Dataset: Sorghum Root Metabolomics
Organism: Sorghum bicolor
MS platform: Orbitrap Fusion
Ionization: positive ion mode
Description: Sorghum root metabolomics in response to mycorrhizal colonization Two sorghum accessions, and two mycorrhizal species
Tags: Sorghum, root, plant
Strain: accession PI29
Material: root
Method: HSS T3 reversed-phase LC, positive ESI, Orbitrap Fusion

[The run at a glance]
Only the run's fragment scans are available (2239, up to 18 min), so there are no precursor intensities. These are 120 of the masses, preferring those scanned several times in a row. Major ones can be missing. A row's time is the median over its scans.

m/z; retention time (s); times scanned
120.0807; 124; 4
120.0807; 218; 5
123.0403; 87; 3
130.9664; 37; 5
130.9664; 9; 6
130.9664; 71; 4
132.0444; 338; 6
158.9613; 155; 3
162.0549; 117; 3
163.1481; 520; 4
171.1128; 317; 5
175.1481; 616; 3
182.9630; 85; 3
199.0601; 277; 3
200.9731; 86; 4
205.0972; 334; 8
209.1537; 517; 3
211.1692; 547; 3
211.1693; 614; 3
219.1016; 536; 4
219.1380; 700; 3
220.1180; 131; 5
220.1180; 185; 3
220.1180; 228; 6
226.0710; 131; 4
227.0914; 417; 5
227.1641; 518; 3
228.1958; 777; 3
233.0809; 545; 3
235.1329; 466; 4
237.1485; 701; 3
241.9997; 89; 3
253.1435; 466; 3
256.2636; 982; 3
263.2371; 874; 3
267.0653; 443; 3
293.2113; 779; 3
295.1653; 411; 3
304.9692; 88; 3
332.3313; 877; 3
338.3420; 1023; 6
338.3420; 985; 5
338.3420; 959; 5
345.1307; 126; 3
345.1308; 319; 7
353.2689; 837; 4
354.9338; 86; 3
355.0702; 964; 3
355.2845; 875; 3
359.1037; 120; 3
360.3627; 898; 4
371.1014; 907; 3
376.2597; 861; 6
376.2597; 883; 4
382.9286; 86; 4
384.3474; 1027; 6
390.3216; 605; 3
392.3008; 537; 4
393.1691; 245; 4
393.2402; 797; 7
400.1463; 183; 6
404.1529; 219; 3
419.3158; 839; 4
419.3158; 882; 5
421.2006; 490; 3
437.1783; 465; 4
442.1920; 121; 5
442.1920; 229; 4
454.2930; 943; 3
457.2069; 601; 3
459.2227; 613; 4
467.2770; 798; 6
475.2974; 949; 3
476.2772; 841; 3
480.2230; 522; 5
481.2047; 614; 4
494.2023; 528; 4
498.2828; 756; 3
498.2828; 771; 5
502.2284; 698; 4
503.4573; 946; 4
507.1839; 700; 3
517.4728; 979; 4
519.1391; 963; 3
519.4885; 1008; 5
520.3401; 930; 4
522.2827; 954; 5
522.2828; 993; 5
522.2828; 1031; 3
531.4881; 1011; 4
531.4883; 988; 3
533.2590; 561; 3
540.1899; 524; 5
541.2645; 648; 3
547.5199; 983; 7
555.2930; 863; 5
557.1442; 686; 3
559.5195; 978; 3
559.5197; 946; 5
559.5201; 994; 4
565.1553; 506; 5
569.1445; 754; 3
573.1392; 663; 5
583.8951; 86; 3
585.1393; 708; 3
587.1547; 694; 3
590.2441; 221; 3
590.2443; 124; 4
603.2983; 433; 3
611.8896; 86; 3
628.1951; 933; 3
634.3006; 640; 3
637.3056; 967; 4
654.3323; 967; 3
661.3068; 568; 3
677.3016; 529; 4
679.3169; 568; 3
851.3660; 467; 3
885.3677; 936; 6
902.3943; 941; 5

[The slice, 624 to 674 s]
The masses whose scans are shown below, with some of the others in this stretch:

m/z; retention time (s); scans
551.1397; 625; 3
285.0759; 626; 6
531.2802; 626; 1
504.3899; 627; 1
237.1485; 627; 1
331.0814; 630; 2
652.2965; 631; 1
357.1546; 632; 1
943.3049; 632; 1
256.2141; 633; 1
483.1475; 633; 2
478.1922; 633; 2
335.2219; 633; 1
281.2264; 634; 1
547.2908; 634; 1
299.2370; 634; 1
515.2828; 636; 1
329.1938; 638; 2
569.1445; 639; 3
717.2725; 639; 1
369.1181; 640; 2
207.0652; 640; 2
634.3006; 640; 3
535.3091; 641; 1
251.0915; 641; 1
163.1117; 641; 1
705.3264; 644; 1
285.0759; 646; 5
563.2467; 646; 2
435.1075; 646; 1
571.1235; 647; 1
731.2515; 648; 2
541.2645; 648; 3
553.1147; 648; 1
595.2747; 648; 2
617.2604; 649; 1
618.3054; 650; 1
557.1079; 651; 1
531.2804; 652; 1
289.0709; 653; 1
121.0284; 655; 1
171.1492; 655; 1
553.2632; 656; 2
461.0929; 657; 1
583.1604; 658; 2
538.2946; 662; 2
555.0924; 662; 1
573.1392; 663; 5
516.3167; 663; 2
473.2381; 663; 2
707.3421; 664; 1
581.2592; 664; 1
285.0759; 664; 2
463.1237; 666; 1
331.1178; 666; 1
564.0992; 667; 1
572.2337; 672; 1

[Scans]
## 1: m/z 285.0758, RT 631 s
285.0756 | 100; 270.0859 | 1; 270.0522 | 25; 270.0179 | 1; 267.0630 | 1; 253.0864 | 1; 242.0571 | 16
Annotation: [M+H]+ of C16H12O5; a weak lead is Acacetin, COc1ccc(-c2cc(=O)c3c(O)cc(O)cc3o2)cc1 or something close to it. Confidence 0.54.
Fragment ions:
  242.0571 C14H10O4+•
  270.0522 C15H10O5+•
  285.0756 C16H13O5+ precursor
Chance of each structure for C16H12O5 [M+H]+:
  Acacetin, COc1ccc(-c2cc(=O)c3c(O)cc(O)cc3o2)cc1, p=0.21
  Genkwanin, COc1cc(O)c2c(=O)cc(-c3ccc(O)cc3)oc2c1, p=0.08
  something else, p=0.71

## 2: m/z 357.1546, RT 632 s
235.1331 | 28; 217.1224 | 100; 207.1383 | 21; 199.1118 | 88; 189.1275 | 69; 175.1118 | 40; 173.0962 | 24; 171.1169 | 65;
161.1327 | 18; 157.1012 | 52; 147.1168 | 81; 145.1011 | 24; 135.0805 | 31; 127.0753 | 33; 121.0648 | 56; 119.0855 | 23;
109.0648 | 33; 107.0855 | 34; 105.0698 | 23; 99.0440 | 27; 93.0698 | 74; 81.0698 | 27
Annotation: Ion C17H25O8+, likely [M+H]+ of C17H24O8; structure open. Confidence 0.81.
Fragment ions:
  81.0698 C6H9+
  93.0698 C7H9+
  99.0440 C5H7O2+
  105.0698 C8H9+
  107.0855 C8H11+
  109.0648 C7H9O+
  119.0855 C9H11+
  121.0648 C8H9O+
  127.0753 C7H11O2+
  135.0805 C9H11O+
  145.1011 C11H13+
  147.1168 C11H15+
  157.1012 C12H13+
  161.1327 C12H17+
  171.1169 C13H15+
  173.0962 C12H13O+
  175.1118 C12H15O+
  189.1275 C13H17O+
  199.1118 C14H15O+
  217.1224 C14H17O2+

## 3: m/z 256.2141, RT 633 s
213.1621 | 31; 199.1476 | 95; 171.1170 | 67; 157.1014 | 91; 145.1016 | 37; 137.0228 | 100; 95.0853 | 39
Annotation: Ion formula C19H27+; adduct and structure open. Confidence 0.98. Likely class: Steroids and steroid derivatives. What was isolated is the M+1 isotope of that ion.

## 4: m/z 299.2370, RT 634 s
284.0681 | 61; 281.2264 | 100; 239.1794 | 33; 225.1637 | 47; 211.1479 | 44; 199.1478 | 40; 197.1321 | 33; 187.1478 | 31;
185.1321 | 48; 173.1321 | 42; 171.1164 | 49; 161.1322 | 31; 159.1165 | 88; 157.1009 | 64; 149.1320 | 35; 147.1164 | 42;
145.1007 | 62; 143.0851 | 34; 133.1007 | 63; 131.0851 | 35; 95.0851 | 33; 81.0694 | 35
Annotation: Ion formula C21H31O+; adduct and structure open. Confidence 1.00. Likely class: Steroids and steroid derivatives.
Fragment ions:
  81.0694 C6H9+
  95.0851 C7H11+
  131.0851 C10H11+
  133.1007 C10H13+
  143.0851 C11H11+
  145.1007 C11H13+
  147.1164 C11H15+
  149.1320 C11H17+
  157.1009 C12H13+
  159.1165 C12H15+
  161.1322 C12H17+
  171.1164 C13H15+
  173.1321 C13H17+
  185.1321 C14H17+
  187.1478 C14H19+
  197.1321 C15H17+
  199.1478 C15H19+
  211.1479 C16H19+ (C5H12O lost)
  225.1637 C17H21+ (C4H10O lost)
  239.1794 C18H23+ (C3H8O lost)

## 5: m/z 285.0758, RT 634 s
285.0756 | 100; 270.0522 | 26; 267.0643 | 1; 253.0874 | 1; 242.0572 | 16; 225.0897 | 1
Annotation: [M+H]+ of C16H12O5; a weak lead is Acacetin, COc1ccc(-c2cc(=O)c3c(O)cc(O)cc3o2)cc1 or something close to it. Confidence 0.54.
Fragment ions:
  242.0572 C14H10O4+•
  270.0522 C15H10O5+•
  285.0756 C16H13O5+ precursor
Chance of each structure for C16H12O5 [M+H]+:
  Acacetin, COc1ccc(-c2cc(=O)c3c(O)cc(O)cc3o2)cc1, p=0.21
  Genkwanin, COc1cc(O)c2c(=O)cc(-c3ccc(O)cc3)oc2c1, p=0.08
  something else, p=0.71

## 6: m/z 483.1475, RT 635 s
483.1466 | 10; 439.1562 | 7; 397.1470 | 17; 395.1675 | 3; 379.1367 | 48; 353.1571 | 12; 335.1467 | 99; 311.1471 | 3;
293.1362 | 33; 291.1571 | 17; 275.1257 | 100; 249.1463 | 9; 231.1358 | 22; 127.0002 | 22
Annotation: Ion C20H28NaO12+, likely [M+Na]+ of C20H28O12; structure open.

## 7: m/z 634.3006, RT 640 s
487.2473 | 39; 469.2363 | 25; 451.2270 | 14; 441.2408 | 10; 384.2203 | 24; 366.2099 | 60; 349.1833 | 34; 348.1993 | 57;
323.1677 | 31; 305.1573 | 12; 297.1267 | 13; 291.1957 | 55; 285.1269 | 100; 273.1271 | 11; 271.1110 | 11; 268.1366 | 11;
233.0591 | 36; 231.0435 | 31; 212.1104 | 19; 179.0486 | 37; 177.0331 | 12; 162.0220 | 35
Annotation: Tentative composition C28H48N3O11S+. Confidence 0.73.
Fragment ions:
  162.0220 C5H8NO3S+
  212.1104 C11H18NOS+
  268.1366 C14H22NO2S+
  273.1271 C20H17O+
  285.1269 C21H17O+
  366.2099 C16H32NO8+
  441.2408 C22H37N2O5S+
  451.2270 C19H35N2O10+
  487.2473 C26H37N3O4S+•

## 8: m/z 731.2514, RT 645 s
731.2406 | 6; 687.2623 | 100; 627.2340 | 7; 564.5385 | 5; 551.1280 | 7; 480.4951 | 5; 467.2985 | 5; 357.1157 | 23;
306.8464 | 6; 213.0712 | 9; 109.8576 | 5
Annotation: Ion formula C34H44NaO16+; adduct and structure open. This scan alone may not settle the call.

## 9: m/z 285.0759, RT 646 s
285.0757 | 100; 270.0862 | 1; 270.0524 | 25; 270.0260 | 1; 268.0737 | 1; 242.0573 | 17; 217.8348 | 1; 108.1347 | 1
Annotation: Ion formula C16H13O5+; adduct and structure open.

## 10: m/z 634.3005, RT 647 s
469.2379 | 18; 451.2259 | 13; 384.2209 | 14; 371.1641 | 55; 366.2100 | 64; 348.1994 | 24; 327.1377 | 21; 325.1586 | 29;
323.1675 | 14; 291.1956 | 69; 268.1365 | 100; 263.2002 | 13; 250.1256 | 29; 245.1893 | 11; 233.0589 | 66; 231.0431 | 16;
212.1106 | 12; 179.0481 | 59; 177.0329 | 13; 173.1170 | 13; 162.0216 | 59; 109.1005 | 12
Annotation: Ion C28H48N3O11S+, likely [M+H]+ of C28H47N3O11S; structure open. Confidence 0.83. Likely class: Carboxylic acids and derivatives.
Fragment ions:
  109.1005 C8H13+
  162.0216 C5H8NO3S+
  173.1170 C9H17O3+
  212.1106 C11H18NOS+
  245.1893 C17H25O+
  250.1256 C14H20NOS+
  263.2002 C17H27O2+
  268.1365 C14H22NO2S+
  327.1377 C23H19O2+
  366.2100 C16H32NO8+
  371.1641 C13H27N2O10+
  384.2209 C16H34NO9+
  469.2379 C19H37N2O11+

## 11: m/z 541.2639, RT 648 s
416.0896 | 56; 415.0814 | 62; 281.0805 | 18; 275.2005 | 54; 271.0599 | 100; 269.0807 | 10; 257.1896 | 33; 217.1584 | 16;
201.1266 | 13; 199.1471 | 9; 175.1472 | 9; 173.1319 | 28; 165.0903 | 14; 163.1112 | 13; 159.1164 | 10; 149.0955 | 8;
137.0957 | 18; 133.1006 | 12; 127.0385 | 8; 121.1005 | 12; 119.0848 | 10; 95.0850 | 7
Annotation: Ion C27H41O11+, likely [M+H]+ of C27H40O11; structure open. Confidence 0.82.
Fragment ions:
  95.0850 C7H11+
  119.0848 C9H11+
  121.1005 C9H13+
  127.0385 C6H7O3+
  133.1006 C10H13+
  137.0957 C9H13O+
  149.0955 C10H13O+
  159.1164 C12H15+
  163.1112 C11H15O+
  165.0903 C10H13O2+
  173.1319 C13H17+
  175.1472 C13H19+
  199.1471 C15H19+
  201.1266 C14H17O+
  217.1584 C15H21O+
  257.1896 C18H25O+
  269.0807 C16H13O4+
  271.0599 C15H11O5+
  275.2005 C18H27O2+
  281.0805 C17H13O4+

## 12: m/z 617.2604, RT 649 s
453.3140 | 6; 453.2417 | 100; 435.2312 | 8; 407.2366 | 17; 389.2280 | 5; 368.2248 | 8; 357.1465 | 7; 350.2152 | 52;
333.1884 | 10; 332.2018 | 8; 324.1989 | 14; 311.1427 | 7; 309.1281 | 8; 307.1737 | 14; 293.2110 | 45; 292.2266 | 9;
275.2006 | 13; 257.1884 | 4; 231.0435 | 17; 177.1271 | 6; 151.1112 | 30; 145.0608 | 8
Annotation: Fragments with one fitting formula: 151.1112 C10H15O+.

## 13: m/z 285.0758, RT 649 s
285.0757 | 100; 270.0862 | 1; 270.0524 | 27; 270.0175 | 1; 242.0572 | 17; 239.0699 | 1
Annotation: [M+H]+ of C16H12O5; a weak lead is Acacetin, COc1ccc(-c2cc(=O)c3c(O)cc(O)cc3o2)cc1 or something close to it. Confidence 0.53.
Fragment ions:
  242.0572 C14H10O4+•
  270.0524 C15H10O5+•
  285.0757 C16H13O5+ precursor
Chance of each structure for C16H12O5 [M+H]+:
  Acacetin, COc1ccc(-c2cc(=O)c3c(O)cc(O)cc3o2)cc1, p=0.21
  Genkwanin, COc1cc(O)c2c(=O)cc(-c3ccc(O)cc3)oc2c1, p=0.08
  something else, p=0.71

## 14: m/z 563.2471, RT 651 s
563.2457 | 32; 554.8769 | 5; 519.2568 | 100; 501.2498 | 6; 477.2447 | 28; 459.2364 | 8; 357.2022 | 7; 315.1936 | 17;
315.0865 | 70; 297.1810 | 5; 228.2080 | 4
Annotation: Elutes with scan 11, and the two masses fit one molecule, C27H40O11, as [M+H]+ there and [M+Na]+ here. So this ion is probably C27H40NaO11+.

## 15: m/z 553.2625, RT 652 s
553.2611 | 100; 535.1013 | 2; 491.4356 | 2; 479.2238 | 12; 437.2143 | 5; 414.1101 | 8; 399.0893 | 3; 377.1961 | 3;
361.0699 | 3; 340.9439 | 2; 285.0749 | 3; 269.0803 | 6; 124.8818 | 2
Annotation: Ion C26H42NaO11+, likely [M+Na]+ of C26H42O11; structure open. Another ion of the same compound would help confirm this. Confidence 0.79.
Fragment ions:
  269.0803 C16H13O4+
  285.0749 C16H13O5+
  399.0893 C15H20NaO11+
  479.2238 C23H36NaO9+ (C3H6O2 lost)
  553.2611 C26H42NaO11+ precursor

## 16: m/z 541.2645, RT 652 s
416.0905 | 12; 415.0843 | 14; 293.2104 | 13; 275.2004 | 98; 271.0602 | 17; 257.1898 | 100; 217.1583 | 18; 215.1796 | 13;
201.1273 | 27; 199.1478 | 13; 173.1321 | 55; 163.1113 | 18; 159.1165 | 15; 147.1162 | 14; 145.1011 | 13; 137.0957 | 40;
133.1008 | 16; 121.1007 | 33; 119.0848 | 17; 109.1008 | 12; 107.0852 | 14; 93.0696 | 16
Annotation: Ion C27H41O11+, likely [M+H]+ of C27H40O11; structure open. Confidence 0.83.
Fragment ions:
  93.0696 C7H9+
  107.0852 C8H11+
  109.1008 C8H13+
  119.0848 C9H11+
  121.1007 C9H13+
  133.1008 C10H13+
  137.0957 C9H13O+
  145.1011 C11H13+
  147.1162 C11H15+
  159.1165 C12H15+
  163.1113 C11H15O+
  173.1321 C13H17+
  199.1478 C15H19+
  201.1273 C14H17O+
  215.1796 C16H23+
  217.1583 C15H21O+
  257.1898 C18H25O+
  275.2004 C18H27O2+
  293.2104 C18H29O3+

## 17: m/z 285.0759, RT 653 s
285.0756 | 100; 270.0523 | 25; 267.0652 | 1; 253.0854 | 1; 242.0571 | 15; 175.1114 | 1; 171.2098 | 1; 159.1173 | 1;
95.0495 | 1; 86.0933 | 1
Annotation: [M+H]+ of C16H12O5; a weak lead is Acacetin, COc1ccc(-c2cc(=O)c3c(O)cc(O)cc3o2)cc1 or something close to it. Confidence 0.53.
Fragment ions:
  242.0571 C14H10O4+•
  270.0523 C15H10O5+•
  285.0756 C16H13O5+ precursor
Chance of each structure for C16H12O5 [M+H]+:
  Acacetin, COc1ccc(-c2cc(=O)c3c(O)cc(O)cc3o2)cc1, p=0.21
  Genkwanin, COc1cc(O)c2c(=O)cc(-c3ccc(O)cc3)oc2c1, p=0.08
  something else, p=0.71

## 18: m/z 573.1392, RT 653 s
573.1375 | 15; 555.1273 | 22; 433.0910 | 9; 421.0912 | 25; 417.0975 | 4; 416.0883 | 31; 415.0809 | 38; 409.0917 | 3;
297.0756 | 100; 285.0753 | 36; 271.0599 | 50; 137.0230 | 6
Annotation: Tentative composition C31H25O11+. This scan alone may not settle the call. Confidence 0.70.
Fragment ions:
  137.0230 C7H5O3+
  271.0599 C15H11O5+
  285.0753 C16H13O5+
  297.0756 C17H13O5+
  415.0809 C24H15O7+
  416.0883 C24H16O7+•
  421.0912 C23H17O8+
  433.0910 C24H17O8+
  555.1273 C31H23O10+ (H2O lost)
  573.1375 C31H25O11+ precursor

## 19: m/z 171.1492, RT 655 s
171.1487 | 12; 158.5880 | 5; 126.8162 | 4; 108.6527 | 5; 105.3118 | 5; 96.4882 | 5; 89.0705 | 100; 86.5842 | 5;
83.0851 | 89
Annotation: Ion C9H19N2O+, likely [M+H]+ of C9H18N2O; structure open. This scan alone may not settle the call. Confidence 0.89.
Fragment ions:
  83.0851 C6H11+ (C3H8N2O lost)
  89.0705 C3H9N2O+ (C6H10 lost)
  171.1487 C9H19N2O+ precursor

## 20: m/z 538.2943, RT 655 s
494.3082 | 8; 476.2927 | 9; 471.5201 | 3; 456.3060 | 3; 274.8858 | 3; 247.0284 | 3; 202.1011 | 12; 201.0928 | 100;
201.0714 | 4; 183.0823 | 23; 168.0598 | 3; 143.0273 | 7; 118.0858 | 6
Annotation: Candidate ion formulas, none certain: C27H44N3O6S+, score 0.25. Fragments with one fitting formula: 118.0858 C5H12NO2+.

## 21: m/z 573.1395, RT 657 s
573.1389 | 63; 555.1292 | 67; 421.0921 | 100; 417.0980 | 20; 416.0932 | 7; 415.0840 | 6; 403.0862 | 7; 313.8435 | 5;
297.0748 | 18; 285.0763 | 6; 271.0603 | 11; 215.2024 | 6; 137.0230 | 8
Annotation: Tentative composition C31H25O11+.

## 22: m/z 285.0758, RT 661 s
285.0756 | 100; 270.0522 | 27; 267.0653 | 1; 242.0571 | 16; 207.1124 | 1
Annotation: [M+H]+ of C16H12O5; a weak lead is Acacetin, COc1ccc(-c2cc(=O)c3c(O)cc(O)cc3o2)cc1 or something close to it. Confidence 0.54.
Fragment ions:
  242.0571 C14H10O4+•
  270.0522 C15H10O5+•
  285.0756 C16H13O5+ precursor
Chance of each structure for C16H12O5 [M+H]+:
  Acacetin, COc1ccc(-c2cc(=O)c3c(O)cc(O)cc3o2)cc1, p=0.11
  Genkwanin, COc1cc(O)c2c(=O)cc(-c3ccc(O)cc3)oc2c1, p=0.08
  something else, p=0.81

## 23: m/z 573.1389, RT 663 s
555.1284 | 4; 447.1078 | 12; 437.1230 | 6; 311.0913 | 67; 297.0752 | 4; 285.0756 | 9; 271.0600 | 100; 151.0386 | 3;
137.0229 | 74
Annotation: Tentative composition C31H25O11+. Confidence 0.77.
Fragment ions:
  137.0229 C7H5O3+
  271.0600 C15H11O5+
  285.0756 C16H13O5+
  311.0913 C18H15O5+

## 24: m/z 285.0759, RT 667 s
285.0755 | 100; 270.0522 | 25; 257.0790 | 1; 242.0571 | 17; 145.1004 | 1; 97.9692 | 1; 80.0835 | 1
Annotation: [M+H]+ of C16H12O5; a weak lead is Acacetin, COc1ccc(-c2cc(=O)c3c(O)cc(O)cc3o2)cc1 or something close to it. Confidence 0.53.
Fragment ions:
  242.0571 C14H10O4+•
  270.0522 C15H10O5+•
  285.0755 C16H13O5+ precursor
Chance of each structure for C16H12O5 [M+H]+:
  Acacetin, COc1ccc(-c2cc(=O)c3c(O)cc(O)cc3o2)cc1, p=0.10
  Genkwanin, COc1cc(O)c2c(=O)cc(-c3ccc(O)cc3)oc2c1, p=0.08
  something else, p=0.82

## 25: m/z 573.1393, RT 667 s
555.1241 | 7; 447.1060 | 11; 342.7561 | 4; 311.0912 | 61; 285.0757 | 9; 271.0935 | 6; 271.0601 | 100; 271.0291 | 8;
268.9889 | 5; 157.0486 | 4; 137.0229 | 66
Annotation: Tentative composition C31H25O11+. Confidence 0.77.
Fragment ions:
  137.0229 C7H5O3+
  271.0291 C7H11O11+
  271.0601 C15H11O5+
  285.0757 C16H13O5+
  311.0912 C18H15O5+
  447.1060 C25H19O8+

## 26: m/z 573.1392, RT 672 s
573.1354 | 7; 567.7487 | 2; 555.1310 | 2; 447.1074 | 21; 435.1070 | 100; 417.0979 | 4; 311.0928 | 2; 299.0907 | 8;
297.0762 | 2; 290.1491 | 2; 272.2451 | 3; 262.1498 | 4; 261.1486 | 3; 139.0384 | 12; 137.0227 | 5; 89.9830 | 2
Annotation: Tentative composition C31H25O11+. This scan alone may not settle the call. Confidence 0.76.
Fragment ions:
  137.0227 C7H5O3+
  139.0384 C7H7O3+
  299.0907 C17H15O5+
  435.1070 C24H19O8+
  573.1354 C31H25O11+ precursor

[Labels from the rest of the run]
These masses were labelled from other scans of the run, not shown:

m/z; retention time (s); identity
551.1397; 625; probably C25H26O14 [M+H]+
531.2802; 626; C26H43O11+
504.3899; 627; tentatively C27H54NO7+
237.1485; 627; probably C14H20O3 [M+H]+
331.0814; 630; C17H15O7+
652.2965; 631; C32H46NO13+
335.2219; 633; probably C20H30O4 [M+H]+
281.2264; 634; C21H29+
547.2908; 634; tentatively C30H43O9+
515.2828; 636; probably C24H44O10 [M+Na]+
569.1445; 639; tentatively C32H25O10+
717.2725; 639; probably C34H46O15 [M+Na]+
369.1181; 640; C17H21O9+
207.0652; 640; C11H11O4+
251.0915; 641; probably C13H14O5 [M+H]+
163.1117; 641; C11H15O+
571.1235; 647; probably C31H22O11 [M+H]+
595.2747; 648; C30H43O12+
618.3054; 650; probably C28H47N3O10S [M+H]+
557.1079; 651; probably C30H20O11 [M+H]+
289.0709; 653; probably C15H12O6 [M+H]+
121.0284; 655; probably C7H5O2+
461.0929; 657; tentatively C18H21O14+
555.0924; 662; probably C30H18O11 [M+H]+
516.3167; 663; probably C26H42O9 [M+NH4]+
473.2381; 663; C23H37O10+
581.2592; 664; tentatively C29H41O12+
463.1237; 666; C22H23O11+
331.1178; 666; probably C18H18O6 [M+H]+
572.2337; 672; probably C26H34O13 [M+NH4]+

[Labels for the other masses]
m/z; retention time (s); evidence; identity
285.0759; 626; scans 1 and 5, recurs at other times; tentatively Acacetin or an isomer, C16H12O5 [M+H]+ (perhaps background, or a peak's tail)
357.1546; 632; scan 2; probably C17H24O8 [M+H]+
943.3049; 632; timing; probably [2M+Na]+ of the molecule that gives 483.1475 (C20H28O12)
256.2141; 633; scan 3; perhaps an isotope peak of C19H27+
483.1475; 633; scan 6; probably C20H28O12 [M+Na]+
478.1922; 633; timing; probably [M+NH4]+ of the molecule that gives 483.1475 (C20H28O12)
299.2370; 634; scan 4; C21H31O+
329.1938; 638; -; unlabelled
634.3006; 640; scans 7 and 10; probably C28H47N3O11S [M+H]+
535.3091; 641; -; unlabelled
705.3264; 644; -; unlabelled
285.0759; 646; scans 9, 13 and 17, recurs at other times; tentatively Acacetin or an isomer, C16H12O5 [M+H]+ (perhaps background, or a peak's tail)
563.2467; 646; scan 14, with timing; probably [M+Na]+ of the molecule that gives 541.2645 (C27H40O11)
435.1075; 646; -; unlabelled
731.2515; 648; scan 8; probably C34H44NaO16+
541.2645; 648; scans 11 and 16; probably C27H40O11 [M+H]+
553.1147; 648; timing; probably [M+H-H2O]+ of the molecule that gives 571.1235 (C31H22O11)
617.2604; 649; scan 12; unlabelled
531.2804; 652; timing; probably [M+H]+ of the molecule that gives 553.2632 (C26H42O11)
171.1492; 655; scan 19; probably C9H18N2O [M+H]+
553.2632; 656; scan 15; probably C26H42O11 [M+Na]+
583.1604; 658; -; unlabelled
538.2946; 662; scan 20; unlabelled
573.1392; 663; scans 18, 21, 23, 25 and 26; tentatively C31H25O11+
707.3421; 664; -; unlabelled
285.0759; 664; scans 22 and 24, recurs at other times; tentatively Acacetin or an isomer, C16H12O5 [M+H]+ (perhaps background, or a peak's tail)
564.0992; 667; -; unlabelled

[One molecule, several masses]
- At 633 s, 3 masses probably come from one molecule, C20H28O12: 483.1475 [M+Na]+, 478.1922 [M+NH4]+ and 943.3049 [2M+Na]+.
- At 647 s, 2 masses probably come from one molecule, C31H22O11: 571.1235 [M+H]+ and 553.1147 [M+H-H2O]+.
- At 648 s, 2 masses probably come from one molecule, C27H40O11: 541.2645 [M+H]+ and 563.2467 [M+Na]+.
- At 656 s, 2 masses probably come from one molecule, C26H42O11: 553.2632 [M+Na]+ and 531.2804 [M+H]+.